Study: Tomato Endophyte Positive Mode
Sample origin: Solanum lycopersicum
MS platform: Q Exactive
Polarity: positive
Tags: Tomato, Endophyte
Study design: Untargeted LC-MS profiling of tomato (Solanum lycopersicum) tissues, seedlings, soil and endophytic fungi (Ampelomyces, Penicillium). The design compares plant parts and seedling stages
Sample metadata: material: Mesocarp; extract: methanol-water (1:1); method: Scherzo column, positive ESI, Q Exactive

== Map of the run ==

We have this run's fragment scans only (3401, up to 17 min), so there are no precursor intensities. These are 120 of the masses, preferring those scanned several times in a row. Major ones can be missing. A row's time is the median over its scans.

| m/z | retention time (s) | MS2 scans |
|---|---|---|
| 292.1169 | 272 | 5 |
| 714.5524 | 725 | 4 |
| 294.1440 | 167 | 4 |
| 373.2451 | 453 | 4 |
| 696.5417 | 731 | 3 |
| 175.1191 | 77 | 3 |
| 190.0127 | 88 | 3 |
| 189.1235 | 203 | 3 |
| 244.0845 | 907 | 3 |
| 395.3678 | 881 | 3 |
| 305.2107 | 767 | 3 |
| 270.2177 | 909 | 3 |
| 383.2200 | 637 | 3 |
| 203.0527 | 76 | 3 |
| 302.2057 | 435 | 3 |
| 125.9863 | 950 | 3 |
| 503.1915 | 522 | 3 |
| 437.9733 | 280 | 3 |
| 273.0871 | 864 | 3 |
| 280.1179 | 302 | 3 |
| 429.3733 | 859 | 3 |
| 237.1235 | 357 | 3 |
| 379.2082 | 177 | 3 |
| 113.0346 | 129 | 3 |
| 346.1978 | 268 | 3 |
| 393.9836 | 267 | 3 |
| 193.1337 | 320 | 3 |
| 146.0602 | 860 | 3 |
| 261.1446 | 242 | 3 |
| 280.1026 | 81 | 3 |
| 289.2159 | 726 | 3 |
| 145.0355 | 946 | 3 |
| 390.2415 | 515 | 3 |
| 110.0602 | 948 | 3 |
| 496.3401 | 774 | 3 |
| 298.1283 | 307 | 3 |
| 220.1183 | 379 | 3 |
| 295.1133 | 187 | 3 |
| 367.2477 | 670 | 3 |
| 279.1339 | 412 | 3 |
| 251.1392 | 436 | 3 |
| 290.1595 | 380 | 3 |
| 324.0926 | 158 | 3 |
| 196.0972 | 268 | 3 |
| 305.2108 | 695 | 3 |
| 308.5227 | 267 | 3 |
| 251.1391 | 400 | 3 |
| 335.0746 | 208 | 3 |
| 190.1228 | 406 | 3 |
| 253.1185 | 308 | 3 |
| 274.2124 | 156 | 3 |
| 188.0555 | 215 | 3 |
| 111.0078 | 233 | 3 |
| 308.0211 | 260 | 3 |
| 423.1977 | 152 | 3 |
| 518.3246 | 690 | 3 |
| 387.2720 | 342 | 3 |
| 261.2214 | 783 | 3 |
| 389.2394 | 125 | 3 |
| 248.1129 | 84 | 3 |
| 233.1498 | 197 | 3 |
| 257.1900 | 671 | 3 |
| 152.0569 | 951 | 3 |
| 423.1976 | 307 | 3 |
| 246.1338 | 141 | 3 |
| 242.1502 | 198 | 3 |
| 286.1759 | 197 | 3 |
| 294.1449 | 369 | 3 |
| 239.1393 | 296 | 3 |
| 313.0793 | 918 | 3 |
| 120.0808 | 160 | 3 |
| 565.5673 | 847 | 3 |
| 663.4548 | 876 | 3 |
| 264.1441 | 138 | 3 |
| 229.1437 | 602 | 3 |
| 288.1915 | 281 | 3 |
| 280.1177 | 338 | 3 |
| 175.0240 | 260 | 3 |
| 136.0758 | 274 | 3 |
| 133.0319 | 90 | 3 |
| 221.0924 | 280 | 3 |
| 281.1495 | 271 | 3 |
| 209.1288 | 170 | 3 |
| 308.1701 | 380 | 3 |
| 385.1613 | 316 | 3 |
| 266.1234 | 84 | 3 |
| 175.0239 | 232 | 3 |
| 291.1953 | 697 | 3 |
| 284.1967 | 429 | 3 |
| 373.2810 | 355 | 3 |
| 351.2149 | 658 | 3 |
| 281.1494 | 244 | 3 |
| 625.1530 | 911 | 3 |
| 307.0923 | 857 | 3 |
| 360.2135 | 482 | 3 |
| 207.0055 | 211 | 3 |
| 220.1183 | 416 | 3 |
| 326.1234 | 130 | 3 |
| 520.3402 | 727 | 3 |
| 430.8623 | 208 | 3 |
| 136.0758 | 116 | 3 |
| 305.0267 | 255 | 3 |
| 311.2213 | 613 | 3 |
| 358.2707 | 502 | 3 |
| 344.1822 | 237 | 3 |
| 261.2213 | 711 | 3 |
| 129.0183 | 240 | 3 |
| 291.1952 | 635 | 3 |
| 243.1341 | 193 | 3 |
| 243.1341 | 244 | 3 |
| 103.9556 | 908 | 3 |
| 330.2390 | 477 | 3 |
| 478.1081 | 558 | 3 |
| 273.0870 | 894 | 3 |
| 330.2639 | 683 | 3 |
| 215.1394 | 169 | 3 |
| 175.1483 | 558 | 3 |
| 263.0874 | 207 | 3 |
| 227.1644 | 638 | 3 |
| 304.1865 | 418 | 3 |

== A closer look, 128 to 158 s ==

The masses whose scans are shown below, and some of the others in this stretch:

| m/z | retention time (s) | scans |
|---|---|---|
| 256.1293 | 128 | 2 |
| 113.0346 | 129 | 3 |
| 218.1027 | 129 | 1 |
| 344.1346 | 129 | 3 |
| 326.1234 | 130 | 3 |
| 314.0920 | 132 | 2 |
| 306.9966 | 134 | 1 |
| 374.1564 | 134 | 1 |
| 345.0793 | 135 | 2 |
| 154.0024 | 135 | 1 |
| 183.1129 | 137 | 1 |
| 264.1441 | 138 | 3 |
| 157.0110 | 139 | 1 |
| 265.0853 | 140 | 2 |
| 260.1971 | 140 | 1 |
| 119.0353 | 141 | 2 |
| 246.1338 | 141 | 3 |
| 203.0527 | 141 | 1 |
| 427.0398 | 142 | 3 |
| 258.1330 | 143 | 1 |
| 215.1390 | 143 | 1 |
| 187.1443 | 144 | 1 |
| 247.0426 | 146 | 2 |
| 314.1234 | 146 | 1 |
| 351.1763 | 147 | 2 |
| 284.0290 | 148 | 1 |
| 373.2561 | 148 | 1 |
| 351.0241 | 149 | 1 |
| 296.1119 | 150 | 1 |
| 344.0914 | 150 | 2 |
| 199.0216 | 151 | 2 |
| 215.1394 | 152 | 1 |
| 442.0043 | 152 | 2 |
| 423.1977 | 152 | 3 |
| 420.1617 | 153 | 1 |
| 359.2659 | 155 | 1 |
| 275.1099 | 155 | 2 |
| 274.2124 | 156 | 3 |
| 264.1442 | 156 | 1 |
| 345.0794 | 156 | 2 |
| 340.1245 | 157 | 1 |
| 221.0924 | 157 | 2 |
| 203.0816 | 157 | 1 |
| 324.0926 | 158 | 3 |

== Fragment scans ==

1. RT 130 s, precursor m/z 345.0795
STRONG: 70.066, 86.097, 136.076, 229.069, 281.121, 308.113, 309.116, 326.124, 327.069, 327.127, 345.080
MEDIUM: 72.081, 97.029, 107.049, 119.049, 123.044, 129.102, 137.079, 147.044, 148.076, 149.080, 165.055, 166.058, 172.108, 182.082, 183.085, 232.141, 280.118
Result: Losses from the precursor: H2O to 327.069. Fragments with one fitting formula: 136.076 C8H10NO+, 129.102 C6H13N2O+, 123.044 C7H7O2+, 107.049 C7H7O+, 97.029 C5H5O2+, 86.097 C5H12N+, 72.081 C4H10N+, 70.066 C4H8N+.

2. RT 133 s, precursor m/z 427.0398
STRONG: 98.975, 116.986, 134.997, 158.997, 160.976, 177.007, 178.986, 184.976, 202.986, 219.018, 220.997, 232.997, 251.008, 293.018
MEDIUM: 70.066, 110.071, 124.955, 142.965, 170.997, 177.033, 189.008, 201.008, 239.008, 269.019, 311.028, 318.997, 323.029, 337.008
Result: Losses from the precursor: C6H8O6 to 251.008. Fragments with one fitting formula: 110.071 C5H8N3+, 70.066 C4H8N+. Ranked ion formulas (unconfirmed): C11H15N4O12S+ 0.09.

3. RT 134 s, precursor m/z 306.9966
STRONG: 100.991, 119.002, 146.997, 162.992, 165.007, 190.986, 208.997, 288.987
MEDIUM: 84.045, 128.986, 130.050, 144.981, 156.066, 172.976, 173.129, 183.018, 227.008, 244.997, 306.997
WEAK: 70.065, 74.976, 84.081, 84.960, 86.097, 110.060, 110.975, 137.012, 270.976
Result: Likely calcium adduct ion: CaC8H11O10+.

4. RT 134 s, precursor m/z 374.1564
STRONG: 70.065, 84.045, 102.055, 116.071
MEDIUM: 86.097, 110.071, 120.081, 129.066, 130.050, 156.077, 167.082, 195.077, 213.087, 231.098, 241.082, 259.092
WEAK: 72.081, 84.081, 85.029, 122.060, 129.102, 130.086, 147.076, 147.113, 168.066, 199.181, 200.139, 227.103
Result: Likely formula C15H23N3O8 ([M+H]+, ion C15H24N3O8+). Class: Carboxylic acids and derivatives.
Possible structures for C15H23N3O8 [M+H]+ (probability):
Glu-Glu-Pro, NC(CCC(=O)O)C(=O)NC(CCC(=O)O)C(=O)N1CCCC1C(=O)O, p=0.32
something else, p=0.68
Assigned peaks:
70.065 = C4H8N+
84.045 = C4H6NO+
84.081 = C5H10N+
86.097 = C5H12N+
102.055 = C4H8NO2+
110.071 = C5H8N3+
116.071 = C5H10NO2+
120.081 = C8H10N+
129.066 = C5H9N2O2+
130.050 = C5H8NO3+
147.076 = C5H11N2O3+
147.113 = C6H15N2O2+
156.077 = C6H10N3O2+
167.082 = C8H11N2O2+
168.066 = C8H10NO3+
195.077 = C9H11N2O3+ (C6H13NO5 lost)
200.139 = C9H18N3O2+ (C6H6O6 lost)
213.087 = C9H13N2O4+ (C6H11NO4 lost)
227.103 = C10H15N2O4+ (C5H9NO4 lost)
231.098 = C9H15N2O5+ (C6H9NO3 lost)
241.082 = C10H13N2O5+ (C5H11NO3 lost)
259.092 = C10H15N2O6+ (C5H9NO2 lost)

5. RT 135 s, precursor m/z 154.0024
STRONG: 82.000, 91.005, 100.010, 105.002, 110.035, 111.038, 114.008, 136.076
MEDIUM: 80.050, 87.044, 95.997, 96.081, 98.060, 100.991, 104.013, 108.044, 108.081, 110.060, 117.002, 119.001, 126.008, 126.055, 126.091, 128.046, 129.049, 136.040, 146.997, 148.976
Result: Losses from the precursor: CO to 126.008. Fragments with one fitting formula: 87.044 C4H7O2+.

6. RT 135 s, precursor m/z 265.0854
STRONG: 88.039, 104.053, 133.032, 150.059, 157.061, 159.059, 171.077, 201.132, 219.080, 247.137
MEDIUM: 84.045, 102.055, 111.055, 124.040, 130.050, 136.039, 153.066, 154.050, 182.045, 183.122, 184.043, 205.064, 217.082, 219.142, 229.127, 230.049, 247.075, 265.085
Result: Tentatively Asp-Met, CSCCC(NC(=O)C(N)CC(=O)O)C(=O)O or a related isomer (C9H16N2O5S, [M+H]+). Class: Carboxylic acids and derivatives.
Assigned peaks:
84.045 = C4H6NO+ (C5H11NO4S lost)
88.039 = C3H6NO2+ (C6H11NO3S lost)
102.055 = C4H8NO2+ (C5H9NO3S lost)
104.053 = C4H10NS+ (C5H7NO5 lost)
111.055 = C5H7N2O+ (C4H10O4S lost)
124.040 = C6H6NO2+
130.050 = C5H8NO3+ (C4H9NO2S lost)
133.032 = C5H9O2S+ (C4H8N2O3 lost)
136.039 = C7H6NO2+
150.059 = C5H12NO2S+ (C4H5NO3 lost)
153.066 = C7H9N2O2+
154.050 = C7H8NO3+
157.061 = C6H9N2O3+ (C3H8O2S lost)
159.059 = C6H11N2OS+ (C3H6O4 lost)
171.077 = C7H11N2O3+ (C2H6O2S lost)
182.045 = C8H8NO4+
184.043 = C8H10NO2S+
205.064 = C7H13N2O3S+ (C2H4O2 lost)
217.082 = C8H13N2O5+ (CH4S lost)
219.080 = C8H15N2O3S+ (CH2O2 lost)
230.049 = C9H12NO4S+ (H2O + NH3 lost)
247.075 = C9H15N2O4S+ (H2O lost)
265.085 = precursor

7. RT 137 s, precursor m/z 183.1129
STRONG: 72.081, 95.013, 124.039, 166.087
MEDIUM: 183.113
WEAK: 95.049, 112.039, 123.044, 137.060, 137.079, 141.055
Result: [M+H]+ of C9H14N2O2, probably N-(4-aminobutyl)furan-2-carboxamide, NCCCCNC(=O)c1ccco1. Class: Furans.
Possible structures for C9H14N2O2 [M+H]+ (probability):
N-(4-aminobutyl)furan-2-carboxamide, NCCCCNC(=O)c1ccco1, p=0.75
something else, p=0.25
Assigned peaks:
72.081 = C4H10N+ (*CCCCN)
95.013 = C5H3O2+ (*C(=O)c1ccco1)
112.039 = C5H6NO2+ (*NC(=O)c1ccco1)
124.039 = C6H6NO2+ (*CNC(=O)c1ccco1)
166.087 = C9H12NO2+ (NH3 lost)
183.113 = precursor

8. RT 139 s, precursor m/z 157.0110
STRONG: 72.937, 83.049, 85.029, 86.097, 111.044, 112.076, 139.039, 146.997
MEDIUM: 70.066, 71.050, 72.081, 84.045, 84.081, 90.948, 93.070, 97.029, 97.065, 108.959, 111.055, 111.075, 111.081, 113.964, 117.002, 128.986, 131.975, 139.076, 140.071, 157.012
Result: Fragments with one fitting formula: 85.029 C4H5O2+.

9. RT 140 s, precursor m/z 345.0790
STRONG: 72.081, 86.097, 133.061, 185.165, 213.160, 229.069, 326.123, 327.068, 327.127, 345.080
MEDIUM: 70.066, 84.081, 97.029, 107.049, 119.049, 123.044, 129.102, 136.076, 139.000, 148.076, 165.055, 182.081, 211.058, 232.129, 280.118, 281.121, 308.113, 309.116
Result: Losses from the precursor: H2O to 327.068. Fragments with one fitting formula: 136.076 C8H10NO+, 129.102 C6H13N2O+, 123.044 C7H7O2+, 107.049 C7H7O+, 97.029 C5H5O2+, 86.097 C5H12N+, 84.081 C5H10N+, 72.081 C4H10N+, 70.066 C4H8N+.

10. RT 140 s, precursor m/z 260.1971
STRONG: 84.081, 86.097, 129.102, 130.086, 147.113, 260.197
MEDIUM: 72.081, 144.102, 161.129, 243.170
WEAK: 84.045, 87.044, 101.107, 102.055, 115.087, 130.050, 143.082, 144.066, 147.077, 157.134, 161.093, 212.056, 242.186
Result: Tentatively H-Lys-Leu-OH, CC(C)CC(NC(=O)C(N)CCCCN)C(=O)O or a related isomer (C12H25N3O3, [M+H]+). Class: Carboxylic acids and derivatives.
Assigned peaks:
72.081 = C4H10N+ (C8H16N2O3 lost)
84.081 = C5H10N+ (C7H16N2O3 lost)
86.097 = C5H12N+ (C7H14N2O3 lost)
129.102 = C6H13N2O+ (C6H13NO2 lost)
130.086 = C6H12NO2+ (C6H14N2O lost)
144.102 = C7H14NO2+ (C5H12N2O lost)
147.113 = C6H15N2O2+ (C6H11NO lost)
161.129 = C7H17N2O2+ (C5H9NO lost)
243.170 = C12H23N2O3+ (NH3 lost)
260.197 = precursor

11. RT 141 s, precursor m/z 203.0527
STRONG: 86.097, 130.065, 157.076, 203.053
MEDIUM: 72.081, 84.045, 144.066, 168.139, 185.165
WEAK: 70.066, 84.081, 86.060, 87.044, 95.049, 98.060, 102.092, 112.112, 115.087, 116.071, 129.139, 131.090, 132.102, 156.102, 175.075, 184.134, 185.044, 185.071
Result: Fragments with one fitting formula: 157.076 C10H9N2+, 130.065 C9H8N+, 84.045 C4H6NO+.

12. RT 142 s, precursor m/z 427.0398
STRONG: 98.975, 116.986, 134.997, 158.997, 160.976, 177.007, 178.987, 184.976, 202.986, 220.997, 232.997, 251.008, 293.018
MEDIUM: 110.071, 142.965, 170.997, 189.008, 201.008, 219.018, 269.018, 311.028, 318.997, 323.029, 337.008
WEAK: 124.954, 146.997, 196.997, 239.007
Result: Losses from the precursor: C6H8O6 to 251.008. Fragments with one fitting formula: 110.071 C5H8N3+. Ranked ion formulas (unconfirmed): C11H15N4O12S+ 0.10.

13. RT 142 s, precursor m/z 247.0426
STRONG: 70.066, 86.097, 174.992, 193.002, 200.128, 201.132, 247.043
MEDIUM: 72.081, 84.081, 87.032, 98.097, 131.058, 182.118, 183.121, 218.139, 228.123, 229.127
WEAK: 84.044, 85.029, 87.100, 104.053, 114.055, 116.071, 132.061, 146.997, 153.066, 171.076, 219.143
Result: Tentative composition C8H8N4NaO4+. Another ion of the same compound would help confirm this.

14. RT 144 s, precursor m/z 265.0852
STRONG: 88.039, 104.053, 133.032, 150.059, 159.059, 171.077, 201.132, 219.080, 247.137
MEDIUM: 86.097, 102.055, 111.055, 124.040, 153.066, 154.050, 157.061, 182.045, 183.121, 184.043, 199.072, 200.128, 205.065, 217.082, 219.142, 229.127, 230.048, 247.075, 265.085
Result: Tentatively Asp-Met, CSCCC(NC(=O)C(N)CC(=O)O)C(=O)O or a related isomer (C9H16N2O5S, [M+H]+). Class: Carboxylic acids and derivatives.
Assigned peaks:
86.097 = C5H12N+ (C4H5NO5S lost)
88.039 = C3H6NO2+ (C6H11NO3S lost)
102.055 = C4H8NO2+ (C5H9NO3S lost)
104.053 = C4H10NS+ (C5H7NO5 lost)
111.055 = C5H7N2O+ (C4H10O4S lost)
124.040 = C6H6NO2+
133.032 = C5H9O2S+ (C4H8N2O3 lost)
150.059 = C5H12NO2S+ (C4H5NO3 lost)
153.066 = C7H9N2O2+
154.050 = C7H8NO3+
157.061 = C6H9N2O3+ (C3H8O2S lost)
159.059 = C6H11N2OS+ (C3H6O4 lost)
171.077 = C7H11N2O3+ (C2H6O2S lost)
182.045 = C8H8NO4+
184.043 = C8H10NO2S+
199.072 = C8H11N2O4+
205.065 = C7H13N2O3S+ (C2H4O2 lost)
217.082 = C8H13N2O5+ (CH4S lost)
219.080 = C8H15N2O3S+ (CH2O2 lost)
230.048 = C9H12NO4S+ (H2O + NH3 lost)
247.075 = C9H15N2O4S+ (H2O lost)
265.085 = precursor

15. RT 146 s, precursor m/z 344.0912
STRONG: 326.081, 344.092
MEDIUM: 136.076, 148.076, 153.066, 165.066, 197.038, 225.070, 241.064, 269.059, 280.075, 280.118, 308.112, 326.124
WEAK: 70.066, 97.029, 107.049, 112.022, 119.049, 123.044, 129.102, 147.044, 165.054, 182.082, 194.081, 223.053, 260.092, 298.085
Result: Likely formula C13H17N3O6S ([M+H]+, ion C13H18N3O6S+).
Assigned peaks:
70.066 = C4H8N+
97.029 = C5H5O2+
107.049 = C7H7O+
112.022 = C5H6NS+
119.049 = C8H7O+
123.044 = C7H7O2+
129.102 = C6H13N2O+
136.076 = C8H10NO+
147.044 = C9H7O2+ (C4H11N3O4S lost)
148.076 = C9H10NO+ (C4H8N2O5S lost)
153.066 = C7H9N2O2+ (C6H9NO4S lost)
165.054 = C9H9O3+ (C4H9N3O3S lost)
165.066 = C8H9N2O2+ (C5H9NO4S lost)
182.082 = C9H12NO3+ (C4H6N2O3S lost)
194.081 = C10H12NO3+ (C3H6N2O3S lost)
197.038 = C8H9N2O2S+ (C5H9NO4 lost)
223.053 = C10H11N2O2S+ (C3H7NO4 lost)
225.070 = C10H13N2O2S+ (C3H5NO4 lost)
241.064 = C10H13N2O3S+ (C3H5NO3 lost)
269.059 = C11H13N2O4S+ (C2H5NO2 lost)
280.075 = C12H14N3O3S+ (CH2O2 + H2O lost)
298.085 = C12H16N3O4S+ (CH2O2 lost)
326.081 = C13H16N3O5S+ (H2O lost)
344.092 = precursor

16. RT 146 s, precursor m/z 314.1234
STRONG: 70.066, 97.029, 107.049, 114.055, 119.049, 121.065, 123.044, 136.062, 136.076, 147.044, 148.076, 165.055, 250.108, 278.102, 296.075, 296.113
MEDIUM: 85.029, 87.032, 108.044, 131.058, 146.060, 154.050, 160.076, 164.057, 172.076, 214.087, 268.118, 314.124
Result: Tentative composition C14H20NO7+.
Assigned peaks:
70.066 = C4H8N+
85.029 = C4H5O2+
97.029 = C5H5O2+
107.049 = C7H7O+
108.044 = C6H6NO+
114.055 = C5H8NO2+
119.049 = C8H7O+ (C6H13NO6 lost)
121.065 = C8H9O+ (C6H11NO6 lost)
123.044 = C7H7O2+ (C7H13NO5 lost)
136.076 = C8H10NO+ (C6H10O6 lost)
146.060 = C9H8NO+ (C5H12O6 lost)
147.044 = C9H7O2+ (C5H13NO5 lost)
148.076 = C9H10NO+ (C5H10O6 lost)
154.050 = C7H8NO3+ (C7H12O4 lost)
160.076 = C10H10NO+ (C4H10O6 lost)
165.055 = C9H9O3+ (C5H11NO4 lost)
172.076 = C11H10NO+
214.087 = C13H12NO2+
250.108 = C13H16NO4+ (CH2O2 + H2O lost)
268.118 = C13H18NO5+ (CH2O2 lost)
278.102 = C14H16NO5+ (2 H2O lost)
296.113 = C14H18NO6+ (H2O lost)
314.124 = precursor

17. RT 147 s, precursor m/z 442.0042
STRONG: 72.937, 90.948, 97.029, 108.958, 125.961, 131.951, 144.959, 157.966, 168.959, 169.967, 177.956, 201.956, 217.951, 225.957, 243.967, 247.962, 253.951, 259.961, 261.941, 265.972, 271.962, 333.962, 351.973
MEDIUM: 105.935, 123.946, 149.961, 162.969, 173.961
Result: Reads as inorganic or metal-containing ion.

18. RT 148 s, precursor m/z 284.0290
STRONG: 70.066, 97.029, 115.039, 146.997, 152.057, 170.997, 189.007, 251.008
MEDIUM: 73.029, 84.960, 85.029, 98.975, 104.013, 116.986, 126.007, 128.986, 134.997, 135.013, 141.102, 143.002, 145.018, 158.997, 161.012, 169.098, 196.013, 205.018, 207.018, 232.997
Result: Fragments with one fitting formula: 97.029 C5H5O2+, 73.029 C3H5O2+, 70.066 C4H8N+.

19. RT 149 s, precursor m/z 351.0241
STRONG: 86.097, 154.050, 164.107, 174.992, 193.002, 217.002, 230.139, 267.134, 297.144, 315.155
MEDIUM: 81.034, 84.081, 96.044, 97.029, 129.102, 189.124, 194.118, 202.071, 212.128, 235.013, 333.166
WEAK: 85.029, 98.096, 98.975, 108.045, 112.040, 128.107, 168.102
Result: Losses from the precursor: C6H8O6 to 174.992. Fragments with one fitting formula: 154.050 C7H8NO3+, 129.102 C6H13N2O+, 97.029 C5H5O2+, 96.044 C5H6NO+, 86.097 C5H12N+, 84.081 C5H10N+, 81.034 C5H5O+.

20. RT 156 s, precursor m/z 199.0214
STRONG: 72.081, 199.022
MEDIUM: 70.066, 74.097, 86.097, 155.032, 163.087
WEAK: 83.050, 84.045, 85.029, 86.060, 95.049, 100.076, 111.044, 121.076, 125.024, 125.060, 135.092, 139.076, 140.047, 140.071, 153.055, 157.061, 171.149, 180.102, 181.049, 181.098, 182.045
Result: Losses from the precursor: CO2 to 155.032.

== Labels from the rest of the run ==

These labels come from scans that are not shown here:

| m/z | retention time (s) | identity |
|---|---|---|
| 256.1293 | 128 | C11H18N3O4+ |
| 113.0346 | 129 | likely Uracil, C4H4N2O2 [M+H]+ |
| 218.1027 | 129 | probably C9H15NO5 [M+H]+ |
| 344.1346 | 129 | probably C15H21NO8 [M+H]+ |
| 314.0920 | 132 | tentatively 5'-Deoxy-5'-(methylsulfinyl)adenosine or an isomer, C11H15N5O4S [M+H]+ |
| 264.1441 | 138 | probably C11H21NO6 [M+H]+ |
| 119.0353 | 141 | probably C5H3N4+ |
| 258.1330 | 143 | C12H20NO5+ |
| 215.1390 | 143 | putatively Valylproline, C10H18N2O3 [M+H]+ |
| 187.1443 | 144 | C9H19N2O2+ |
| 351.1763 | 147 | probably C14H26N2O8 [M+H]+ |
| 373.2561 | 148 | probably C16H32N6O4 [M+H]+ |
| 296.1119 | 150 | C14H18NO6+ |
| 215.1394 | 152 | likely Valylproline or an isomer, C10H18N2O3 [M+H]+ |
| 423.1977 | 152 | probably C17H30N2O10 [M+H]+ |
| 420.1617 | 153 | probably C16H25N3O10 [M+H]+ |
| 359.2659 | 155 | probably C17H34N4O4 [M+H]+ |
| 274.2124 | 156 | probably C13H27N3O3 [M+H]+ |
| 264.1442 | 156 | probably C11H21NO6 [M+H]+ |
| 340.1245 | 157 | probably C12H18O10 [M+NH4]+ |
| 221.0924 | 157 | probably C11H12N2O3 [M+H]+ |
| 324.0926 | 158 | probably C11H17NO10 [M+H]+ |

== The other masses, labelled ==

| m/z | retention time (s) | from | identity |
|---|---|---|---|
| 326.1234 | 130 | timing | probably [M+H-H2O]+ of the molecule that gives 344.1346 (C15H21NO8) |
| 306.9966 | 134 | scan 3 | probably a calcium adduct ion |
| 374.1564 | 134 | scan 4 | probably C15H23N3O8 [M+H]+ |
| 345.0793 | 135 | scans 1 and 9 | no label |
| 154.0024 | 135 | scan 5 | no label |
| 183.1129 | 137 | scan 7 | likely N-(4-aminobutyl)furan-2-carboxamide, C9H14N2O2 [M+H]+ |
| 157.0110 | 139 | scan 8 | no label |
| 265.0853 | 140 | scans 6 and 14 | tentatively Asp-Met or an isomer, C9H16N2O5S [M+H]+ |
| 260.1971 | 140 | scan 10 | tentatively H-Lys-Leu-OH or an isomer, C12H25N3O3 [M+H]+ |
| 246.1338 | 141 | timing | probably [M+H-H2O]+ of the molecule that gives 264.1441 (C11H21NO6) |
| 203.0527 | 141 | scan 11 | no label |
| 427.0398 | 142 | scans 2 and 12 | no label |
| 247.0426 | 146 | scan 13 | tentatively C8H8N4NaO4+ |
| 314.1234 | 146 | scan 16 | tentatively C14H20NO7+ |
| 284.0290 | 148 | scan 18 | no label |
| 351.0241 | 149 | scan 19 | no label |
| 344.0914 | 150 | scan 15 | probably C13H17N3O6S [M+H]+ |
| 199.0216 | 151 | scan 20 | no label |
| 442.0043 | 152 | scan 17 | probably an inorganic or metal-containing ion |
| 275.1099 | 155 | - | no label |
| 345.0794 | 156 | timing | probably [M+Na]+ of the molecule that gives 340.1245 (C12H18O10) |
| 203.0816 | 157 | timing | probably [M+H-H2O]+ of the molecule that gives 221.0924 (C11H12N2O3) |

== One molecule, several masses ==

- At 129 s, 2 masses probably come from one molecule, C15H21NO8: 344.1346 [M+H]+ and 326.1234 [M+H-H2O]+.
- At 138 s, 2 masses probably come from one molecule, C11H21NO6: 264.1441 [M+H]+ and 246.1338 [M+H-H2O]+.
- At 157 s, 2 masses probably come from one molecule, C12H18O10: 340.1245 [M+NH4]+ and 345.0794 [M+Na]+.
- At 157 s, 2 masses probably come from one molecule, C11H12N2O3: 221.0924 [M+H]+ and 203.0816 [M+H-H2O]+.